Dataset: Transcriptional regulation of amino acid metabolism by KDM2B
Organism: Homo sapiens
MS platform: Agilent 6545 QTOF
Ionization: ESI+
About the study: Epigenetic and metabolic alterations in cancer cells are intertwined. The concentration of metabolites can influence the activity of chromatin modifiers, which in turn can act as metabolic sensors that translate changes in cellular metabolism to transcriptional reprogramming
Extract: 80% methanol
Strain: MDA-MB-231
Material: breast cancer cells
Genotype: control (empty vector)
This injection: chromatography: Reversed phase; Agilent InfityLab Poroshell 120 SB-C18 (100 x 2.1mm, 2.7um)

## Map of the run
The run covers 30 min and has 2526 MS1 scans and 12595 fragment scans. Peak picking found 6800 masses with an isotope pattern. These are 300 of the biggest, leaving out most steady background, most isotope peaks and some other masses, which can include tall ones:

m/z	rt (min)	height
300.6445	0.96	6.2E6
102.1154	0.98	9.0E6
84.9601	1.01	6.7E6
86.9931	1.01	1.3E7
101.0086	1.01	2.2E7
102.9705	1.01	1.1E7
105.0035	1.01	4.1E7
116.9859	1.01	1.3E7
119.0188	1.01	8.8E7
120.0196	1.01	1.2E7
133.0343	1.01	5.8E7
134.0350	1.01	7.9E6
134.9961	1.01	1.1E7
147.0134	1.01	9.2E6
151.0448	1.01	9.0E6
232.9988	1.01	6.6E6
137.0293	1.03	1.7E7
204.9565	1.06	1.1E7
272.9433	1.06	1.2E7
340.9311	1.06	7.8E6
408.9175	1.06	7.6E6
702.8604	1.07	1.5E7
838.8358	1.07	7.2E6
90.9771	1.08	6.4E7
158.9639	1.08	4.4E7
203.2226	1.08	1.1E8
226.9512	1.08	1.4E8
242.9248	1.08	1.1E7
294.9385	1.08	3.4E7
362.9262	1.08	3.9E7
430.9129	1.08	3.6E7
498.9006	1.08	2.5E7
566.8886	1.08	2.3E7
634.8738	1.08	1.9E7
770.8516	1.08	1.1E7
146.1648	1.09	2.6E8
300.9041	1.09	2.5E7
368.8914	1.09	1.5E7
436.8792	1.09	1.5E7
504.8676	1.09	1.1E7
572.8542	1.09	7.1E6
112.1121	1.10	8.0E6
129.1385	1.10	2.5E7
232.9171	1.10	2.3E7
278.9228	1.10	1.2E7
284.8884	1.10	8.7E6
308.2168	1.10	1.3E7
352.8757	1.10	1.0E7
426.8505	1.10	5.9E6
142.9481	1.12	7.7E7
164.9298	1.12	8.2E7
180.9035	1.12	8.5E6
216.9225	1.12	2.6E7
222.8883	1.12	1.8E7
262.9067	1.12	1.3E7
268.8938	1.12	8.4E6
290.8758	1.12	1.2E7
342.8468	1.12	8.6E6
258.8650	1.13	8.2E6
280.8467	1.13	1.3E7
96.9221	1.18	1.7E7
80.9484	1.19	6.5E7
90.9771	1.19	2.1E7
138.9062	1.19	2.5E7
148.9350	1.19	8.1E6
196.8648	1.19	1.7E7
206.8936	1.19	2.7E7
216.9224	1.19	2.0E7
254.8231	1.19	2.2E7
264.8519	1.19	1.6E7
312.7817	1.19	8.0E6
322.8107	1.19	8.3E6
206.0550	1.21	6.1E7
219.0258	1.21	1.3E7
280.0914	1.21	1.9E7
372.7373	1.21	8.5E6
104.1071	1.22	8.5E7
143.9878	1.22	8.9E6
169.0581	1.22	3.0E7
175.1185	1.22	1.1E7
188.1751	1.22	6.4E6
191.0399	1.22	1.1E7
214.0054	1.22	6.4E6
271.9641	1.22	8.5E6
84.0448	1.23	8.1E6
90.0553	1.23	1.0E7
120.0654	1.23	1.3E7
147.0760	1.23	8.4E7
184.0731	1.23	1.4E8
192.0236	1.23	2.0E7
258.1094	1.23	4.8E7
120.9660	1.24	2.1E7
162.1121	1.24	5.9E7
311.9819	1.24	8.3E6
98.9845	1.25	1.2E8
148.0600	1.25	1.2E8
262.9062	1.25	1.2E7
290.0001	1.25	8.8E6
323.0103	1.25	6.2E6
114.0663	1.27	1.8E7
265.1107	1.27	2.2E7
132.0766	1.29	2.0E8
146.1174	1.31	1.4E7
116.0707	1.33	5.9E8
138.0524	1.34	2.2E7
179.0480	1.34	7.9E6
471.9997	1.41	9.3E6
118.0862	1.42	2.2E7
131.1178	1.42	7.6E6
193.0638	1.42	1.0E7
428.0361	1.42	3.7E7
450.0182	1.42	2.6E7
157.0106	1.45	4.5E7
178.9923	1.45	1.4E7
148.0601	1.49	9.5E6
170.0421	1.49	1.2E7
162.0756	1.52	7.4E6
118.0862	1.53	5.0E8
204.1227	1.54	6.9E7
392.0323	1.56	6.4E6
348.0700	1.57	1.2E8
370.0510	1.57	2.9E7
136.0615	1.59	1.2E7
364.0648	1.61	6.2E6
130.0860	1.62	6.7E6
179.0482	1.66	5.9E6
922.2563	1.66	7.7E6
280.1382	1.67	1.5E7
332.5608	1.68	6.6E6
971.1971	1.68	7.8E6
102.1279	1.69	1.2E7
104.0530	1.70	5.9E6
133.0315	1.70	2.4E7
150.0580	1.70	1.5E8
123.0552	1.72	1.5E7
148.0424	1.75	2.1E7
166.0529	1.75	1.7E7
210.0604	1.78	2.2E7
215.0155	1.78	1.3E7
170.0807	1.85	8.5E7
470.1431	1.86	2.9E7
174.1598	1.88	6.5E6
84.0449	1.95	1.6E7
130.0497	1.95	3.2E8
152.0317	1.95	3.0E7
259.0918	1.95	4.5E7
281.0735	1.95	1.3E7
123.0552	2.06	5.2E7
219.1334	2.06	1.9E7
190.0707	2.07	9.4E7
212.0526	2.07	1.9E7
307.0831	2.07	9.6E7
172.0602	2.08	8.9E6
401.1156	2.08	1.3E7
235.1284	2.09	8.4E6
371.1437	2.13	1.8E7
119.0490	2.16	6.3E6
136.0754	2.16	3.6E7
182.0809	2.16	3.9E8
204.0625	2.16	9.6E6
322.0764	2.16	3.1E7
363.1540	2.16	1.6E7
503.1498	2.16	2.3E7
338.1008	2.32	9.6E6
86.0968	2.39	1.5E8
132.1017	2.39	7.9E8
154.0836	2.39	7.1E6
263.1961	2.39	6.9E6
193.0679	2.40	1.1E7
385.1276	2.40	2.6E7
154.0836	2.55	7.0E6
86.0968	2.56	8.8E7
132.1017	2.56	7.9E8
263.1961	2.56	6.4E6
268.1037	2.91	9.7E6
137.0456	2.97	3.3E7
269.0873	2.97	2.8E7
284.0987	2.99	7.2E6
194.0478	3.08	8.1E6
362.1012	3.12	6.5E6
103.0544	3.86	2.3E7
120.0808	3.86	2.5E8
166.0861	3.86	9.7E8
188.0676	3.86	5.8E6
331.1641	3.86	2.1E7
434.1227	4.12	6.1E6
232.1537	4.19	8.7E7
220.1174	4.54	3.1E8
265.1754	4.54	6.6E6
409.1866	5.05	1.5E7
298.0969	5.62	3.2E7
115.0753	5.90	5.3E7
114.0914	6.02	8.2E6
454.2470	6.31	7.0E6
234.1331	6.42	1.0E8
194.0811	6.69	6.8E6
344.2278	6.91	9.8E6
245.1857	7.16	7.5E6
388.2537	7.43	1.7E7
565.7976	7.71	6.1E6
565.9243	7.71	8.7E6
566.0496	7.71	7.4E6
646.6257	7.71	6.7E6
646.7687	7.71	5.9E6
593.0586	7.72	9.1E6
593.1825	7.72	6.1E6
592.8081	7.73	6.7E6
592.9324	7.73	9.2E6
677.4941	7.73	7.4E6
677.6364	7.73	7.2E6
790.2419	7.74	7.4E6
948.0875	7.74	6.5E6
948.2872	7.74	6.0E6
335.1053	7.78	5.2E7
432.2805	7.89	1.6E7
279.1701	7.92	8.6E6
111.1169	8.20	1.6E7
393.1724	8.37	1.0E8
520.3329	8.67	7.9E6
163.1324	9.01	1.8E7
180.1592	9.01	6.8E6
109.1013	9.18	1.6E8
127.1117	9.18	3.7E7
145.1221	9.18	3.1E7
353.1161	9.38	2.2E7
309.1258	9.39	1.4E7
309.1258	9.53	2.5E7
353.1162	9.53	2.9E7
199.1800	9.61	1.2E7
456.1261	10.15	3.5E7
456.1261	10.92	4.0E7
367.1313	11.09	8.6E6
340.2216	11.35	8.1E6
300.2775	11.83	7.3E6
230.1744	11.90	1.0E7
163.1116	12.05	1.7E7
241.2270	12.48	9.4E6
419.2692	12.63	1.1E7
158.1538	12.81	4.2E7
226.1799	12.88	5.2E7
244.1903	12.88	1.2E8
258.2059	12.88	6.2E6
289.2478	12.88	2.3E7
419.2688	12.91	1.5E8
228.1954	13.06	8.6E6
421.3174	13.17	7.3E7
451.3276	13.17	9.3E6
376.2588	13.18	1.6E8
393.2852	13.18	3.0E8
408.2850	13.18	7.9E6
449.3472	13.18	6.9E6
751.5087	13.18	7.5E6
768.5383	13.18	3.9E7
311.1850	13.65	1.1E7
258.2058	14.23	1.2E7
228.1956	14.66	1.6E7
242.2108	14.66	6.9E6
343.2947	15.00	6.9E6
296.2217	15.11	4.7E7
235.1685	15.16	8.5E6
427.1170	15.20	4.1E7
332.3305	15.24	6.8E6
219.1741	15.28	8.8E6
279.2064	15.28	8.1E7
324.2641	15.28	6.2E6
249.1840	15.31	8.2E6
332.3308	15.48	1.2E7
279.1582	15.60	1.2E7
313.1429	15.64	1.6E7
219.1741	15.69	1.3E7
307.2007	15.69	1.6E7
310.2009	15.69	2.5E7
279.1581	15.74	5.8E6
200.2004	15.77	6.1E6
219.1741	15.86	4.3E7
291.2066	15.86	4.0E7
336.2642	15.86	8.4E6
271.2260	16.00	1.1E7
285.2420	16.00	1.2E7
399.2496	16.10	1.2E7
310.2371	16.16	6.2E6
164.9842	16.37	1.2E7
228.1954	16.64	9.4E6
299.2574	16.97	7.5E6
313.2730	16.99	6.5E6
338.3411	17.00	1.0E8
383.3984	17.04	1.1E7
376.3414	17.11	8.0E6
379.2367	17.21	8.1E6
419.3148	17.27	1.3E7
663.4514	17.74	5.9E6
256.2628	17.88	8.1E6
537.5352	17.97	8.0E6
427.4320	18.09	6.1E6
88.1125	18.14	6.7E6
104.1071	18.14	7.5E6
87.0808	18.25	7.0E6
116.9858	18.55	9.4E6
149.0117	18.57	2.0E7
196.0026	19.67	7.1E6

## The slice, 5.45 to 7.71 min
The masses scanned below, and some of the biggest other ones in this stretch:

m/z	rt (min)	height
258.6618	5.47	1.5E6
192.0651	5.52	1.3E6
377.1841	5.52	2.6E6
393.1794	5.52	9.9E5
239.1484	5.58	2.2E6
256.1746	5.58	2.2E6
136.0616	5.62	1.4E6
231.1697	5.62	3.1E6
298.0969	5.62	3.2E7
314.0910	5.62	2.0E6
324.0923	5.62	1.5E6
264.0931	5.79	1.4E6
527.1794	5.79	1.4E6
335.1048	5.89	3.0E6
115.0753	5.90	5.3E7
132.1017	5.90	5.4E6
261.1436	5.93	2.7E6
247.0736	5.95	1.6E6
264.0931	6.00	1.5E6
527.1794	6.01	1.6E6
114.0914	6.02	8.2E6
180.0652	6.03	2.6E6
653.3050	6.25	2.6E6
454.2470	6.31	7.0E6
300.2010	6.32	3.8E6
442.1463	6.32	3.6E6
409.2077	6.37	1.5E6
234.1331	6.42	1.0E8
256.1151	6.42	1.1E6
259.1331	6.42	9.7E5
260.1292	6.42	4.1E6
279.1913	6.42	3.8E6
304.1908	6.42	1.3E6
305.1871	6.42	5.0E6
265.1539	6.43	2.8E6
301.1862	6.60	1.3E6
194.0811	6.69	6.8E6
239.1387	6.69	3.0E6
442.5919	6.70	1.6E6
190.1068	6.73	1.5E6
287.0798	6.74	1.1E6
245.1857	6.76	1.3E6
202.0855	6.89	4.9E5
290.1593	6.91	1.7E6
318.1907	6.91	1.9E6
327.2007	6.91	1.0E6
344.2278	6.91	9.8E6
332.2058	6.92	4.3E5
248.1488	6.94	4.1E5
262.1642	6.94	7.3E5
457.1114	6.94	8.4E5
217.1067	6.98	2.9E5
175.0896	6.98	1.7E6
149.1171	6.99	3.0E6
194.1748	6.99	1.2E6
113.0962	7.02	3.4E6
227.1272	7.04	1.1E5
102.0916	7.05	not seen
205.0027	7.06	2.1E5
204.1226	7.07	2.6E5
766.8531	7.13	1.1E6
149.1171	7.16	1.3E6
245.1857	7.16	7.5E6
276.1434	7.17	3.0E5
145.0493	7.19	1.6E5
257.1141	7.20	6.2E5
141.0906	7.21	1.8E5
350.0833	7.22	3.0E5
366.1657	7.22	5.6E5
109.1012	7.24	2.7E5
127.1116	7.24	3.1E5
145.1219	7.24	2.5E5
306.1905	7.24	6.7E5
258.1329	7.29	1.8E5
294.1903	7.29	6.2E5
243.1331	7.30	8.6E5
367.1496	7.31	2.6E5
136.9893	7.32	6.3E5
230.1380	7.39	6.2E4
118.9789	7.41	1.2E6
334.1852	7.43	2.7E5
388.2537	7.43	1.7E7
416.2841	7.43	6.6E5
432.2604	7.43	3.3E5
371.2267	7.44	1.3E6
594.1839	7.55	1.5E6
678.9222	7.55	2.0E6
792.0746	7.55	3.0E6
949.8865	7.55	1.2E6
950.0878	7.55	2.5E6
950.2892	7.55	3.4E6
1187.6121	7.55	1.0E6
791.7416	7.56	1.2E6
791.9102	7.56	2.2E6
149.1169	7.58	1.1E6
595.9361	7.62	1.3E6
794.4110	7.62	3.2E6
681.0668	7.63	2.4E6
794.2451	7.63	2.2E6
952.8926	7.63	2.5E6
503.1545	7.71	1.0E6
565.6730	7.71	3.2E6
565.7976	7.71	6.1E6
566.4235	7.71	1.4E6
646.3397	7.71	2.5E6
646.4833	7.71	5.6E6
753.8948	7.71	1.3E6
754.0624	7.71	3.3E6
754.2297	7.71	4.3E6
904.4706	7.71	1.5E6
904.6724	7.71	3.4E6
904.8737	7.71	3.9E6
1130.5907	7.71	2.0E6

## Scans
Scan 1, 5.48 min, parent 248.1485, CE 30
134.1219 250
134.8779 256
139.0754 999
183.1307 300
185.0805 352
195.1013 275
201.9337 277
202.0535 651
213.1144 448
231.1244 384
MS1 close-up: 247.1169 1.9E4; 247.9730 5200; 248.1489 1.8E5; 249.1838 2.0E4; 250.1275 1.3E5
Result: Tentative composition C11H22NO5+.

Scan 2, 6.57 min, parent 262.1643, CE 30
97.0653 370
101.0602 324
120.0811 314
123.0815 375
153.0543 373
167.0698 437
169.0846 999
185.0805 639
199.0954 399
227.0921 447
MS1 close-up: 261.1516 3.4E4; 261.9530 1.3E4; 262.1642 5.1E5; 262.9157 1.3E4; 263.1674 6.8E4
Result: Composition C12H24NO5+; not identified further. A better scan would help confirm this. Confidence 0.92.
Fragment ions:
m/z 97.0653 C6H9O+
m/z 101.0602 C5H9O2+
m/z 123.0815 C8H11O+
m/z 167.0698 C9H11O3+
m/z 185.0805 C9H13O4+

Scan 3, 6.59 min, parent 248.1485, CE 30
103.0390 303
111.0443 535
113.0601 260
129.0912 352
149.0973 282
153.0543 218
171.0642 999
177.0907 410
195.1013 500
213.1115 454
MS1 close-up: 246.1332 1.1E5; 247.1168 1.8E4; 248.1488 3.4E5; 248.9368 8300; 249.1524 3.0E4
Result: Ion C11H22NO5+, likely [M+NH4]+ of C11H18O5; structure open. Confidence 0.87.
Fragment ions:
m/z 103.0390 C4H7O3+
m/z 111.0443 C6H7O2+
m/z 113.0601 C6H9O2+
m/z 129.0912 C7H13O2+
m/z 149.0973 C10H13O+
m/z 153.0543 C8H9O3+
m/z 177.0907 C11H13O2+
m/z 195.1013 C11H15O3+ loss of 2 H2O + NH3

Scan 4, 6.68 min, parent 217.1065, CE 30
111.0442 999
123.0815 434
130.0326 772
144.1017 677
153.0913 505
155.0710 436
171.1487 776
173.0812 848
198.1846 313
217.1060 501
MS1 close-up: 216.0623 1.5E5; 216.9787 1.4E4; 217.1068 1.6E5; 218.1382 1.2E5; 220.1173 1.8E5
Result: Neutral losses: CH2O2 + H2O to 153.0913. Small ions: 155.0710 C8H11O3+, 111.0442 C6H7O2+.

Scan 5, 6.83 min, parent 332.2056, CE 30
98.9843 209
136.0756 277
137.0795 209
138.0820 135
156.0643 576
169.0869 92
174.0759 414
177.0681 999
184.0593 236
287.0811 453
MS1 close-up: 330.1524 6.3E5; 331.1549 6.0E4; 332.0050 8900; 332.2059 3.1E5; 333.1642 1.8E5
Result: Unknown.

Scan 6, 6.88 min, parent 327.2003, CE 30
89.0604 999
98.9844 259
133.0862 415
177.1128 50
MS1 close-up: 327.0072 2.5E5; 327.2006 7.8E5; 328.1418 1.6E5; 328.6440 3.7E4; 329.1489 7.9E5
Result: heptaethylene glycol, OCCOCCOCCOCCOCCOCCOCCO; C14H30O8, [M+H]+. No standard was run. Confidence 0.96.
Chance of each structure for C14H30O8 [M+H]+:
0.96 heptaethylene glycol, OCCOCCOCCOCCOCCOCCOCCO
0.04 other
Fragment ions:
m/z 89.0604 C4H9O2+ (piece *CCOCCO)
m/z 133.0862 C6H13O3+ (piece *CCOCCOCCO)
m/z 177.1128 C8H17O4+ (piece *CCOCCOCCOCCO)

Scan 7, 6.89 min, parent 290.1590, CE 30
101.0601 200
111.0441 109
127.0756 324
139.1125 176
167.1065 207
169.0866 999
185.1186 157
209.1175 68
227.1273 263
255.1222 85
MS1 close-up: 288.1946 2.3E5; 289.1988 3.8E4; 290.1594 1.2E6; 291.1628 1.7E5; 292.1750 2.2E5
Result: Ion C13H24NO6+, likely [M+NH4]+ of C13H20O6; structure open. Confidence 0.92.
Chance of each structure for C13H20O6 [M+NH4]+:
0.05 6,8-dioxotridecanedioic acid, O=C(O)CCCCC(=O)CC(=O)CCCCC(=O)O
0.03 CCC1CC(=O)OC(C)CC(=O)OC(C)CC(=O)O1
0.03 CC(C)(CC(=O)CC(=O)CC(C)(C)C(=O)O)C(=O)O (in silico)
0.89 other
Fragment ions:
m/z 101.0601 C5H9O2+
m/z 111.0441 C6H7O2+
m/z 127.0756 C7H11O2+
m/z 139.1125 C9H15O+
m/z 167.1065 C10H15O2+
m/z 169.0866 C9H13O3+
m/z 185.1186 C10H17O3+
m/z 209.1175 C12H17O3+

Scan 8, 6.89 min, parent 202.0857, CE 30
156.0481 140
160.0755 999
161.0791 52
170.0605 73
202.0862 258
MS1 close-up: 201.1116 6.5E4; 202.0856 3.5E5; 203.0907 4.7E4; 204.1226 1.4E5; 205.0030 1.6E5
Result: Composition C12H12NO2+; not identified further. Confidence 0.99.
Fragment ions:
m/z 160.0755 C10H10NO+ loss of C2H2O
m/z 170.0605 C11H8NO+ loss of CH4O
m/z 202.0862 C12H12NO2+ precursor

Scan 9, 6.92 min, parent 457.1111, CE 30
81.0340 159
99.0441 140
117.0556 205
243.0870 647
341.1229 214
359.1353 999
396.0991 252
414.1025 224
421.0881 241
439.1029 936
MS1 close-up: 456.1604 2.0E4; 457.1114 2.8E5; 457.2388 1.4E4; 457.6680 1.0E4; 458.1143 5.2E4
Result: Level 2: flavin mononucleotide | C17H21N4O9P | [M+H]+ | Cc1cc2nc3c(=O)[nH]c(=O)nc-3n(CC(O)C(O)C(O)COP(=O)(O)O)c2cc1C.
Fragment ions:
m/z 81.0340 C5H5O+
m/z 99.0441 C5H7O2+
m/z 117.0556 C5H9O3+
m/z 359.1353 C17H19N4O5+ loss of H3PO4
m/z 439.1029 C17H20N4O8P+ loss of H2O

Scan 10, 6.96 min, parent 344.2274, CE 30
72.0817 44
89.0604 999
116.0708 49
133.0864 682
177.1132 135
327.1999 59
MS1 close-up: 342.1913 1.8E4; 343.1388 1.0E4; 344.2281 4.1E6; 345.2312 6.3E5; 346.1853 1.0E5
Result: Appears at about the same time as scan 6, and the two masses fit one molecule, C14H30O8, as [M+H]+ there and [M+NH4]+ here. heptaethylene glycol, OCCOCCOCCOCCOCCOCCOCCO; C14H30O8, [M+NH4]+. No standard was run. Confidence 0.96. Class: Organooxygen compounds.
Chance of each structure for C14H30O8 [M+NH4]+:
0.96 heptaethylene glycol, OCCOCCOCCOCCOCCOCCOCCO
0.04 other
Fragment ions:
m/z 89.0604 C4H9O2+ (piece *CCOCCO)
m/z 133.0864 C6H13O3+ (piece *CCOCCOCCO)
m/z 177.1132 C8H17O4+ (piece *CCOCCOCCOCCO)

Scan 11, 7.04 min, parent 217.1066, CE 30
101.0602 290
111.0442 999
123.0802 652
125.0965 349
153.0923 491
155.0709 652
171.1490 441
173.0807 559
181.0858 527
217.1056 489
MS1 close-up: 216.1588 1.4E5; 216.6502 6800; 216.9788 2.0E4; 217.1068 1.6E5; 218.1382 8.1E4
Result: Ion C10H17O5+, likely [M+H]+ of C10H16O5; structure open. Confidence 0.91.
Fragment ions:
m/z 101.0602 C5H9O2+
m/z 111.0442 C6H7O2+
m/z 123.0802 C8H11O+ loss of C2H6O4
m/z 125.0965 C8H13O+ loss of C2H4O4
m/z 153.0923 C9H13O2+ loss of CH2O2 + H2O
m/z 155.0709 C8H11O3+ loss of C2H6O2
m/z 173.0807 C8H13O4+ loss of C2H4O
m/z 181.0858 C10H13O3+ loss of 2 H2O
m/z 217.1056 C10H17O5+ precursor

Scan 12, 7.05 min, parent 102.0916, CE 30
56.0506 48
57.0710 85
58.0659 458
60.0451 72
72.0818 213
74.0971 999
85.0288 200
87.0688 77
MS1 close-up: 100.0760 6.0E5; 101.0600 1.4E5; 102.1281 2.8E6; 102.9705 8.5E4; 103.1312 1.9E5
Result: Composition C5H12NO+; not identified further. Confidence 1.00.
Fragment ions:
m/z 56.0506 C3H6N+ loss of C2H6O
m/z 57.0710 C4H9+ loss of CH3NO
m/z 58.0659 C3H8N+ loss of C2H4O
m/z 60.0451 C2H6NO+ loss of C3H6
m/z 72.0818 C4H10N+ loss of CH2O
m/z 74.0971 C4H12N+ loss of CO

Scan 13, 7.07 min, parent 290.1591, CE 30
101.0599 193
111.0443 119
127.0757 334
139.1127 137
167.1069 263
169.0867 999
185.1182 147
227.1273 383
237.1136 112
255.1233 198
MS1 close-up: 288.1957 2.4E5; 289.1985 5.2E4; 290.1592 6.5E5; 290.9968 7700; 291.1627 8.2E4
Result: Ion C13H24NO6+, likely [M+NH4]+ of C13H20O6; structure open. Confidence 0.91.
Chance of each structure for C13H20O6 [M+NH4]+:
0.05 6,8-dioxotridecanedioic acid, O=C(O)CCCCC(=O)CC(=O)CCCCC(=O)O
0.03 CCC1CC(=O)OC(C)CC(=O)OC(C)CC(=O)O1
0.03 CC(C)(CC(=O)CC(=O)CC(C)(C)C(=O)O)C(=O)O (in silico)
0.89 other
Fragment ions:
m/z 101.0599 C5H9O2+
m/z 111.0443 C6H7O2+
m/z 127.0757 C7H11O2+
m/z 139.1127 C9H15O+
m/z 167.1069 C10H15O2+
m/z 169.0867 C9H13O3+
m/z 185.1182 C10H17O3+
m/z 237.1136 C13H17O4+ loss of 2 H2O + NH3
m/z 255.1233 C13H19O5+ loss of H2O + NH3

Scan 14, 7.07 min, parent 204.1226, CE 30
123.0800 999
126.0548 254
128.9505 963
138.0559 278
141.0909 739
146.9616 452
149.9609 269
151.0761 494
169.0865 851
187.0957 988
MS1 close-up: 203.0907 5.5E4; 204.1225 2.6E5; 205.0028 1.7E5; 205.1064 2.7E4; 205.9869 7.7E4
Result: Composition C9H18NO4+; not identified further. Confidence 1.00.
Fragment ions:
m/z 123.0800 C8H11O+
m/z 141.0909 C8H13O2+ loss of CH5NO2
m/z 151.0761 C9H11O2+ loss of 2 H2O + NH3
m/z 169.0865 C9H13O3+ loss of H2O + NH3

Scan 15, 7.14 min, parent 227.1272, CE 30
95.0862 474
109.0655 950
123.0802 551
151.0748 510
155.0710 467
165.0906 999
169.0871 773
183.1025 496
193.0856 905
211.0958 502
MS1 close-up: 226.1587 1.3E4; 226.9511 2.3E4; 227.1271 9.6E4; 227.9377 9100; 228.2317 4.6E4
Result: Ion C12H19O4+, likely [M+H]+ of C12H18O4; structure open. Confidence 0.80.
Fragment ions:
m/z 95.0862 C7H11+
m/z 109.0655 C7H9O+
m/z 123.0802 C8H11O+
m/z 151.0748 C9H11O2+ loss of C3H8O2
m/z 155.0710 C8H11O3+ loss of C4H8O
m/z 165.0906 C10H13O2+ loss of C2H6O2
m/z 169.0871 C9H13O3+ loss of C3H6O
m/z 183.1025 C10H15O3+ loss of C2H4O
m/z 193.0856 C11H13O3+

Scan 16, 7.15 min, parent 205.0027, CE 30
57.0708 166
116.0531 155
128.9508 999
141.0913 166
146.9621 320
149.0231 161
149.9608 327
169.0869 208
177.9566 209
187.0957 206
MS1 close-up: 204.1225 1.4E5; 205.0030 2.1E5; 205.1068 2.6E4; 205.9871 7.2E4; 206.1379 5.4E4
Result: Reads as inorganic or metal-containing ion. Confidence 0.80.

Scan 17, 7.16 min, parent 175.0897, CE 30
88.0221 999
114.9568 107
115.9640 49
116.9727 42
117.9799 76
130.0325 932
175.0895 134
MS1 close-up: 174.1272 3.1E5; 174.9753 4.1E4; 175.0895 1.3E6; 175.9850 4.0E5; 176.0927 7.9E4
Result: Ion C7H15N2OS+, likely [M+H]+ of C7H14N2OS; structure open. Confidence 0.89.
Chance of each structure for C7H14N2OS [M+H]+:
0.37 N,N-dimethylmorpholine-4-carbothioamide, CN(C)C(=S)N1CCOCC1
0.63 other
Fragment ions:
m/z 88.0221 C3H6NS+ loss of C4H9NO
m/z 130.0325 C5H8NOS+ loss of C2H7N
m/z 175.0895 C7H15N2OS+ precursor

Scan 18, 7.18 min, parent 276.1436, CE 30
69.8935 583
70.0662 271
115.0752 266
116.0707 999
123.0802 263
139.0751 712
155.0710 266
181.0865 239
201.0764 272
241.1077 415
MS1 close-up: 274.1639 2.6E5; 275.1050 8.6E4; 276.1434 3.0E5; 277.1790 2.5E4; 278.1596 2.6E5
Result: Composition C12H22NO6+; not identified further. Confidence 0.99.
Fragment ions:
m/z 115.0752 C6H11O2+
m/z 123.0802 C8H11O+
m/z 139.0751 C8H11O2+
m/z 155.0710 C8H11O3+
m/z 181.0865 C10H13O3+
m/z 201.0764 C9H13O5+ loss of C3H9NO
m/z 241.1077 C12H17O5+ loss of H2O + NH3

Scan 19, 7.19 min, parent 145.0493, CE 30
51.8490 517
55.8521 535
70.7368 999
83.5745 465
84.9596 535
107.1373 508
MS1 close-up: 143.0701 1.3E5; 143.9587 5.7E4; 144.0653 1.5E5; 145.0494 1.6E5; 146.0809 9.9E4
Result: Composition C6H9O4+; not identified further. A better scan would help confirm this. Some main peaks are unassigned, so the spectrum may be mixed.

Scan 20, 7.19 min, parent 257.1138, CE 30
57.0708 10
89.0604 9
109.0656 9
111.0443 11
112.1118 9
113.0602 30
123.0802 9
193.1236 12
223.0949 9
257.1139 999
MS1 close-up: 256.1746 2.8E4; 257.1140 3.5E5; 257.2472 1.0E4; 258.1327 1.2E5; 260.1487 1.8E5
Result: Small ions: 113.0602 C6H9O2+, 111.0443 C6H7O2+, 109.0656 C7H9O+, 89.0604 C4H9O2+.

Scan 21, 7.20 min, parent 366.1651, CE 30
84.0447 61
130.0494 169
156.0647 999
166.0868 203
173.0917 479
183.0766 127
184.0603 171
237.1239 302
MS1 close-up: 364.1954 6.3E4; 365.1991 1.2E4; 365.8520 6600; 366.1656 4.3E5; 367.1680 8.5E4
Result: Ion C17H24N3O6+, likely [M+H]+ of C17H23N3O6; structure open. Confidence 1.00.
Chance of each structure for C17H23N3O6 [M+H]+:
0.13 CC(NC(CCC(N)=O)C(=O)O)C(=O)NC(Cc1ccccc1)C(=O)O (in silico)
0.87 other
Fragment ions:
m/z 84.0447 C4H6NO+
m/z 130.0494 C5H8NO3+
m/z 166.0868 C9H12NO2+
m/z 173.0917 C7H13N2O3+
m/z 183.0766 C8H11N2O3+
m/z 184.0603 C8H10NO4+
m/z 237.1239 C12H17N2O3+

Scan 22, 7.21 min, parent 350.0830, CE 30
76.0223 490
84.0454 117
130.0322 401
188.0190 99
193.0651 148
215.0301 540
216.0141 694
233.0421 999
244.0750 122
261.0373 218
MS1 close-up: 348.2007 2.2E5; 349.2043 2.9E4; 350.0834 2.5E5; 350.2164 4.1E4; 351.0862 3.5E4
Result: No annotation.

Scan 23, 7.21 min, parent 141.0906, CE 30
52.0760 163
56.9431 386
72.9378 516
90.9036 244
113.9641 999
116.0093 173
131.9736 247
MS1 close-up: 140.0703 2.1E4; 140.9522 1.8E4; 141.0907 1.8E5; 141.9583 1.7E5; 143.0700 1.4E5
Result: Tentative composition C8H13O2+. Some main peaks are unassigned, so the spectrum may be mixed.

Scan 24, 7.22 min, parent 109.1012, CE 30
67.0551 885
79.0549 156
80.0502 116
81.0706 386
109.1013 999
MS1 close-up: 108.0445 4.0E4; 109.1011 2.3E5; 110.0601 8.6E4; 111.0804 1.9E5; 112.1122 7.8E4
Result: Composition C8H13+; not identified further. Confidence 1.00.
Fragment ions:
m/z 67.0551 C5H7+ loss of C3H6
m/z 79.0549 C6H7+ loss of C2H6
m/z 81.0706 C6H9+ loss of C2H4
m/z 109.1013 C8H13+ precursor

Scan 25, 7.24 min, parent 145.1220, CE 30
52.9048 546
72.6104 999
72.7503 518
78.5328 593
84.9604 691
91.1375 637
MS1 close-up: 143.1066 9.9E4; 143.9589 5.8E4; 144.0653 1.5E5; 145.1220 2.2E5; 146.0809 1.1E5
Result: Composition C8H17O2+; not identified further. A better scan would help confirm this. Some main peaks are unassigned, so the spectrum may be mixed.

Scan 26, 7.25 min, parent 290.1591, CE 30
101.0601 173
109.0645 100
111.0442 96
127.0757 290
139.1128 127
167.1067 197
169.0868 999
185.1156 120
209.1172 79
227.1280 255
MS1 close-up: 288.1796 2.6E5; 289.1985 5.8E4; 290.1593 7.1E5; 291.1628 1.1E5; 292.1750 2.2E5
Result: Ion C13H24NO6+, likely [M+NH4]+ of C13H20O6; structure open. Confidence 0.92.
Chance of each structure for C13H20O6 [M+NH4]+:
0.05 6,8-dioxotridecanedioic acid, O=C(O)CCCCC(=O)CC(=O)CCCCC(=O)O
0.03 CCC1CC(=O)OC(C)CC(=O)OC(C)CC(=O)O1
0.03 CC(C)(CC(=O)CC(=O)CC(C)(C)C(=O)O)C(=O)O (in silico)
0.89 other
Fragment ions:
m/z 101.0601 C5H9O2+
m/z 109.0645 C7H9O+
m/z 111.0442 C6H7O2+
m/z 127.0757 C7H11O2+
m/z 139.1128 C9H15O+
m/z 167.1067 C10H15O2+
m/z 169.0868 C9H13O3+
m/z 209.1172 C12H17O3+
m/z 227.1280 C12H19O4+ loss of CH5NO2

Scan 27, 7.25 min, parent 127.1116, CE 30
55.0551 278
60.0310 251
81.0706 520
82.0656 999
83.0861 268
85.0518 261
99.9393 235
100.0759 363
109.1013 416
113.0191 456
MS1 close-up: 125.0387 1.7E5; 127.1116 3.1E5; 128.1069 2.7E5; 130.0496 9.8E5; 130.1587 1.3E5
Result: Ion C8H15O+, likely [M+H]+ of C8H14O; structure open.

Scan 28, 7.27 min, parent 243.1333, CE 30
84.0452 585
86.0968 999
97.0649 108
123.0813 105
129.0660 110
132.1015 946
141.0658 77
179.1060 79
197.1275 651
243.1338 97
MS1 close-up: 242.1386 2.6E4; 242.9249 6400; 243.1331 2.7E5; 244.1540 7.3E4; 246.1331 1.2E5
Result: Ion C11H19N2O4+, likely [M+H]+ of C11H18N2O4; structure open. Confidence 0.89.
Chance of each structure for C11H18N2O4 [M+H]+:
0.13 Pyroglutamylleucine, CC(C)CC(NC(=O)C1CCC(=O)N1)C(=O)O
0.03 CC(C)CC1NC(=O)C(CCC(=O)O)NC1=O
0.84 other
Fragment ions:
m/z 84.0452 C4H6NO+
m/z 86.0968 C5H12N+
m/z 97.0649 C6H9O+
m/z 123.0813 C8H11O+
m/z 129.0660 C5H9N2O2+
m/z 132.1015 C6H14NO2+
m/z 141.0658 C6H9N2O2+
m/z 243.1338 C11H19N2O4+ precursor

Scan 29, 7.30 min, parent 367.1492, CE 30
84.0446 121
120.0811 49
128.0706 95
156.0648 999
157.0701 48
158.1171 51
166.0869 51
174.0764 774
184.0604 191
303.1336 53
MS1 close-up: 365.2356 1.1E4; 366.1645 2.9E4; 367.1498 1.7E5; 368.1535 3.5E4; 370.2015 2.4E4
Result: Ion C17H23N2O7+, likely [M+H]+ of C17H22N2O7; structure open. Confidence 1.00.
Chance of each structure for C17H22N2O7 [M+H]+:
0.09 CC(NC(CCC(=O)O)C(=O)O)C(=O)NC(Cc1ccccc1)C(=O)O (in silico)
0.06 CC(NC(CCC(=O)O)C(=O)NC(Cc1ccccc1)C(=O)O)C(=O)O (in silico)
0.85 other
Fragment ions:
m/z 84.0446 C4H6NO+
m/z 120.0811 C8H10N+
m/z 128.0706 C6H10NO2+
m/z 158.1171 C8H16NO2+
m/z 166.0869 C9H12NO2+
m/z 174.0764 C7H12NO4+
m/z 184.0604 C8H10NO4+

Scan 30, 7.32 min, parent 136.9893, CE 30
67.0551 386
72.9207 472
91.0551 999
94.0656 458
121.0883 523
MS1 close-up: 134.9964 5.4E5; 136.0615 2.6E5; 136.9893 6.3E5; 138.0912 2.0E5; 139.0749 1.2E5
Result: Likely iron adduct ion: FeC2H9O3+. A better scan would help confirm this. Confidence 0.95.

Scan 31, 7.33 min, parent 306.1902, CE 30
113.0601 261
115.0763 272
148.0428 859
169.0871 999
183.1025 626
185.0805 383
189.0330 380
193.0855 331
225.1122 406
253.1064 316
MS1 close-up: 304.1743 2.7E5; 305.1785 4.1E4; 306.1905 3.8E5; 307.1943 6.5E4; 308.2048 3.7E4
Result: Tentative composition C14H28NO6+. Another ion of the same compound would help confirm this. Some main peaks are unassigned, so the spectrum may be mixed.

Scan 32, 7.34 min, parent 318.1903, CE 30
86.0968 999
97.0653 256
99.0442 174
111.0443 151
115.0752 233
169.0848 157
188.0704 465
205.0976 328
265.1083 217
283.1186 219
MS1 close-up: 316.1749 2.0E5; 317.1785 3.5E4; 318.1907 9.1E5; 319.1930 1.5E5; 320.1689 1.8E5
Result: Tentative composition C15H28NO6+. A better scan would help confirm this. Confidence 0.69.
Fragment ions:
m/z 86.0968 C5H12N+
m/z 97.0653 C6H9O+
m/z 99.0442 C5H7O2+
m/z 111.0443 C6H7O2+
m/z 115.0752 C6H11O2+

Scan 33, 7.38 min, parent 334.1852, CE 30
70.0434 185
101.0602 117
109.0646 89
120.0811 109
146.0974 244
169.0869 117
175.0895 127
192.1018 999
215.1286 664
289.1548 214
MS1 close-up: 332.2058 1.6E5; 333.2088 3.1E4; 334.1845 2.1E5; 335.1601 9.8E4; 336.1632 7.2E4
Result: Tentative composition C15H28NO7+. A better scan would help confirm this.

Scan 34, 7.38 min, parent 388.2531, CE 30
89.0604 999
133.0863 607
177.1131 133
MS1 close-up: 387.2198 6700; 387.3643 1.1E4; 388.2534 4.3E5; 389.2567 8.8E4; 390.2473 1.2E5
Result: Octaethylene glycol, OCCOCCOCCOCCOCCOCCOCCOCCO; C16H34O9, [M+NH4]+. No standard was run. Confidence 0.91.
Chance of each structure for C16H34O9 [M+NH4]+:
0.91 Octaethylene glycol, OCCOCCOCCOCCOCCOCCOCCOCCO
0.09 other
Fragment ions:
m/z 89.0604 C4H9O2+ (piece *CCOCCO)
m/z 133.0863 C6H13O3+ (piece *CCOCCOCCO)
m/z 177.1131 C8H17O4+ (piece *CCOCCOCCOCCO)

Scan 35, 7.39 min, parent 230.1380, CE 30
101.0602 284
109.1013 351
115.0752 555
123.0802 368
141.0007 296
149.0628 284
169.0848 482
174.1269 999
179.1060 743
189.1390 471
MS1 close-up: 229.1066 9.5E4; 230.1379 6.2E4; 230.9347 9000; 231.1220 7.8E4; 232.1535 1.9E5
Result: Tentative composition C11H20NO4+.

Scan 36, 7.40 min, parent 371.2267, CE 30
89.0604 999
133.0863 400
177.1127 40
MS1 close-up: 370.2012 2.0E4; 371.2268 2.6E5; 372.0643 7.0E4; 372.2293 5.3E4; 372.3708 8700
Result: Appears at about the same time as scan 34, and the two masses fit one molecule, C16H34O9, as [M+NH4]+ there and [M+H]+ here. Octaethylene glycol, OCCOCCOCCOCCOCCOCCOCCOCCO; C16H34O9, [M+H]+. No standard was run. Confidence 0.91. Class: Organooxygen compounds.
Chance of each structure for C16H34O9 [M+H]+:
0.91 Octaethylene glycol, OCCOCCOCCOCCOCCOCCOCCOCCO
0.09 other
Fragment ions:
m/z 89.0604 C4H9O2+ (piece *CCOCCO)
m/z 133.0863 C6H13O3+ (piece *CCOCCOCCO)
m/z 177.1127 C8H17O4+ (piece *CCOCCOCCOCCO)

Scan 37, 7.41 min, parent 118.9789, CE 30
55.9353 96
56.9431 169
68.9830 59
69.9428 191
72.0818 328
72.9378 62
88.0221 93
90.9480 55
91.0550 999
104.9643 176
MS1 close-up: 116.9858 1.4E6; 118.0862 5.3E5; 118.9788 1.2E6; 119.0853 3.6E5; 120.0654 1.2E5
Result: Reads as inorganic or metal-containing ion. A better scan would help confirm this. Confidence 0.78.

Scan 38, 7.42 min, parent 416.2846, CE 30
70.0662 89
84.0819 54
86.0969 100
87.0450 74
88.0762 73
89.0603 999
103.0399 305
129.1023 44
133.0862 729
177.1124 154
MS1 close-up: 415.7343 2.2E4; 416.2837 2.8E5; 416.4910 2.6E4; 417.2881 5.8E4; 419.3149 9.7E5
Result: Ion C18H42NO9+, likely [M+NH4]+ of C18H38O9; structure open. Confidence 0.73.
Fragment ions:
m/z 87.0450 C4H7O2+
m/z 89.0603 C4H9O2+
m/z 103.0399 C4H7O3+
m/z 133.0862 C6H13O3+
m/z 177.1124 C8H17O4+

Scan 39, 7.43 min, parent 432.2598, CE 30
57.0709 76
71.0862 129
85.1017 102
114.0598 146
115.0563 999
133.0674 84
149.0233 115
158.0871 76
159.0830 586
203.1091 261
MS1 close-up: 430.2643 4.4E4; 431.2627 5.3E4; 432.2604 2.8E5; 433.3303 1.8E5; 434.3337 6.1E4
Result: Small ions: 85.1017 C6H13+, 71.0862 C5H11+.

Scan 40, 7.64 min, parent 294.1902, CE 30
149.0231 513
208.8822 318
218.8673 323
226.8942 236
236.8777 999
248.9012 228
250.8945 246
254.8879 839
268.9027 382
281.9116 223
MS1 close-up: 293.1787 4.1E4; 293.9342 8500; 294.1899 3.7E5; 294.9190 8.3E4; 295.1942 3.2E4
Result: Reads as inorganic or metal-containing ion. Confidence 0.80.

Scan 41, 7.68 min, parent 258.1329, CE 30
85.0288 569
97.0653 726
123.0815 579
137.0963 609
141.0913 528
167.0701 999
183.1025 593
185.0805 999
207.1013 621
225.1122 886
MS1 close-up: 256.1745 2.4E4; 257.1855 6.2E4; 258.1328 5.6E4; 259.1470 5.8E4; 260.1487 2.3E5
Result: Tentative composition C12H20NO5+. Confidence 0.81.
Fragment ions:
m/z 85.0288 C4H5O2+
m/z 97.0653 C6H9O+
m/z 123.0815 C8H11O+
m/z 137.0963 C9H13O+
m/z 141.0913 C8H13O2+
m/z 167.0701 C9H11O3+ loss of C3H9NO2
m/z 183.1025 C10H15O3+ loss of C2H5NO2
m/z 185.0805 C9H13O4+ loss of C3H7NO

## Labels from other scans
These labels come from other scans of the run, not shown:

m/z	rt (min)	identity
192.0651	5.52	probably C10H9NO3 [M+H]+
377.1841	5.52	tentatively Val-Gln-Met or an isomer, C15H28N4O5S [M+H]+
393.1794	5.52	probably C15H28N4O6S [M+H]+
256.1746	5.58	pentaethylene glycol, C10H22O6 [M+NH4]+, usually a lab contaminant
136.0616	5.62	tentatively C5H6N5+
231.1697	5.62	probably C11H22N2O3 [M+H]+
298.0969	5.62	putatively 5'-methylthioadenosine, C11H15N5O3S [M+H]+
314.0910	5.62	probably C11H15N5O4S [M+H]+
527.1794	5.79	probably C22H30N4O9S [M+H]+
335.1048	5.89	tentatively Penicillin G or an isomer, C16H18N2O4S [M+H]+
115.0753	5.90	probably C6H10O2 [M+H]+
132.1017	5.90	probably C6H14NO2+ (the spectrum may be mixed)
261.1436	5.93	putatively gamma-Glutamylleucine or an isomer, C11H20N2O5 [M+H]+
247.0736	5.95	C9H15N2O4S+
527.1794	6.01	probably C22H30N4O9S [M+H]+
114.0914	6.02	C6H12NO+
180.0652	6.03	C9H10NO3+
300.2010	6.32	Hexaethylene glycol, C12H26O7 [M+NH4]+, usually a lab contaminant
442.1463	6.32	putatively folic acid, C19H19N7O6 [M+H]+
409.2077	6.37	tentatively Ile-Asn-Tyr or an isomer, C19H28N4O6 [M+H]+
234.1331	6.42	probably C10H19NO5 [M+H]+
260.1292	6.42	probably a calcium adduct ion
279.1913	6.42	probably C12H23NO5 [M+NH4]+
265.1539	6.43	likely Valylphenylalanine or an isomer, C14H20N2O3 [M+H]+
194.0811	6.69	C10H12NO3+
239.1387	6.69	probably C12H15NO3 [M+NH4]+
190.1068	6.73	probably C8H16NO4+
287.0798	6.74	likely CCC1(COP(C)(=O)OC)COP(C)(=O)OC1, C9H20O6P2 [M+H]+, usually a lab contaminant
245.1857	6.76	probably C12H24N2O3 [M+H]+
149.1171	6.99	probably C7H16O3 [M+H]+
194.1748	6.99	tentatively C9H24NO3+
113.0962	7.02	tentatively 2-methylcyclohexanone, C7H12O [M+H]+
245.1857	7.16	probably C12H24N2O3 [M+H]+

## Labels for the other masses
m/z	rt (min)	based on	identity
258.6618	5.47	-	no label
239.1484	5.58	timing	probably [M+H]+ of the molecule that gives 256.1746 (pentaethylene glycol), usually a lab contaminant
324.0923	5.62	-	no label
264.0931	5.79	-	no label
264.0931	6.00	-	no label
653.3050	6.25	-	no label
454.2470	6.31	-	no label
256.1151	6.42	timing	probably [M+Na]+ of the molecule that gives 234.1331 (C10H19NO5)
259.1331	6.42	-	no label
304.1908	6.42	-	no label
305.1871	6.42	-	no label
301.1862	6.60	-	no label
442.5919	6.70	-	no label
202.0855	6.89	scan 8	C12H12NO2+
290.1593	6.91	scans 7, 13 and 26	probably C13H20O6 [M+NH4]+
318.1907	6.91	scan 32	tentatively C15H28NO6+
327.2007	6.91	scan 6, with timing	probably [M+H]+ of the molecule that gives 344.2278 (heptaethylene glycol), usually a lab contaminant
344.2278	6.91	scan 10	heptaethylene glycol, C14H30O8 [M+NH4]+, usually a lab contaminant
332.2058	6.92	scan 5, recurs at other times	no label (perhaps background, or a peak's tail)
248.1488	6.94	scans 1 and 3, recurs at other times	probably C11H18O5 [M+NH4]+ (perhaps background, or a peak's tail)
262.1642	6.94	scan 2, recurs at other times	probably C12H24NO5+ (perhaps background, or a peak's tail)
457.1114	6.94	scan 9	putatively flavin mononucleotide, C17H21N4O9P [M+H]+
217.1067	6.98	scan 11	probably C10H16O5 [M+H]+
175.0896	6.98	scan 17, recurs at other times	probably C7H14N2OS [M+H]+ (perhaps background, or a peak's tail)
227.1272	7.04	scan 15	probably C12H18O4 [M+H]+
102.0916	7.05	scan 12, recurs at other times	C5H12NO+ (not in the survey scan, so doubtful) (perhaps background, or a peak's tail)
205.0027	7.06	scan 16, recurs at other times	probably an inorganic or metal-containing ion (perhaps background, or a peak's tail)
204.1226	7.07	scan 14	C9H18NO4+
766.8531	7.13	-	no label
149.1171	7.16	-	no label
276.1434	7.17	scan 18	C12H22NO6+
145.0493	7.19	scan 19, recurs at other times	probably C6H9O4+ (the spectrum may be mixed) (perhaps background, or a peak's tail)
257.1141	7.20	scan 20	no label
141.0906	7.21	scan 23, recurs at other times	tentatively C8H13O2+ (the spectrum may be mixed) (perhaps background, or a peak's tail)
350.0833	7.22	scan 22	no label
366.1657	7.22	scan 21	probably C17H23N3O6 [M+H]+
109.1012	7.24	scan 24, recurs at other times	C8H13+ (perhaps background, or a peak's tail)
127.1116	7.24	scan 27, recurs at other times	probably C8H14O [M+H]+ (perhaps background, or a peak's tail)
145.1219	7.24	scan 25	probably C8H17O2+ (the spectrum may be mixed)
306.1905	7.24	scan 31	tentatively C14H28NO6+ (the spectrum may be mixed)
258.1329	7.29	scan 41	tentatively C12H20NO5+
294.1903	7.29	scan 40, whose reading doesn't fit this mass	no label
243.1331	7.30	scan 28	probably C11H18N2O4 [M+H]+
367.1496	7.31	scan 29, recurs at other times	probably C17H22N2O7 [M+H]+ (perhaps background, or a peak's tail)
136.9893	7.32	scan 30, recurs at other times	probably an iron adduct ion (perhaps background, or a peak's tail)
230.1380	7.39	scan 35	tentatively C11H20NO4+
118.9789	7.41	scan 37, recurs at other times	probably an inorganic or metal-containing ion (perhaps background, or a peak's tail)
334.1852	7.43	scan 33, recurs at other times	tentatively C15H28NO7+ (perhaps background, or a peak's tail)
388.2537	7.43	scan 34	Octaethylene glycol, C16H34O9 [M+NH4]+, usually a lab contaminant
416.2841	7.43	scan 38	probably C18H38O9 [M+NH4]+
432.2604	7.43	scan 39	no label
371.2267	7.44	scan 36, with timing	probably [M+H]+ of the molecule that gives 388.2537 (Octaethylene glycol), usually a lab contaminant
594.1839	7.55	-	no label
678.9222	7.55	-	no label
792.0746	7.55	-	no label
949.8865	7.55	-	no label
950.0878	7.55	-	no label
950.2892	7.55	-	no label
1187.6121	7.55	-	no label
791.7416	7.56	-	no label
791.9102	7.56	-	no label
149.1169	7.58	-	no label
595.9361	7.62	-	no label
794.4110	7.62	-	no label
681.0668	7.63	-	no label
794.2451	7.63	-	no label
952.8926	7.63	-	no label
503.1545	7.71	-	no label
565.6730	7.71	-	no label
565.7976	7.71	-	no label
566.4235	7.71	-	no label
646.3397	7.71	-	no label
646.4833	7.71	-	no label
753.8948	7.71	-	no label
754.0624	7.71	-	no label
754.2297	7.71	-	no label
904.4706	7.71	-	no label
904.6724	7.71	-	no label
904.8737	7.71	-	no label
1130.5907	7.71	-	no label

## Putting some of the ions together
- At 5.58 min, 2 masses probably come from one molecule, pentaethylene glycol (C10H22O6), usually a lab contaminant: 256.1746 [M+NH4]+ and 239.1484 [M+H]+.
- At 6.42 min, 2 masses probably come from one molecule, C10H19NO5: 234.1331 [M+H]+ and 256.1151 [M+Na]+.
- At 6.91 min, 2 masses probably come from one molecule, heptaethylene glycol (C14H30O8), usually a lab contaminant: 344.2278 [M+NH4]+ and 327.2007 [M+H]+.
- At 7.43 min, 2 masses probably come from one molecule, Octaethylene glycol (C16H34O9), usually a lab contaminant: 388.2537 [M+NH4]+ and 371.2267 [M+H]+.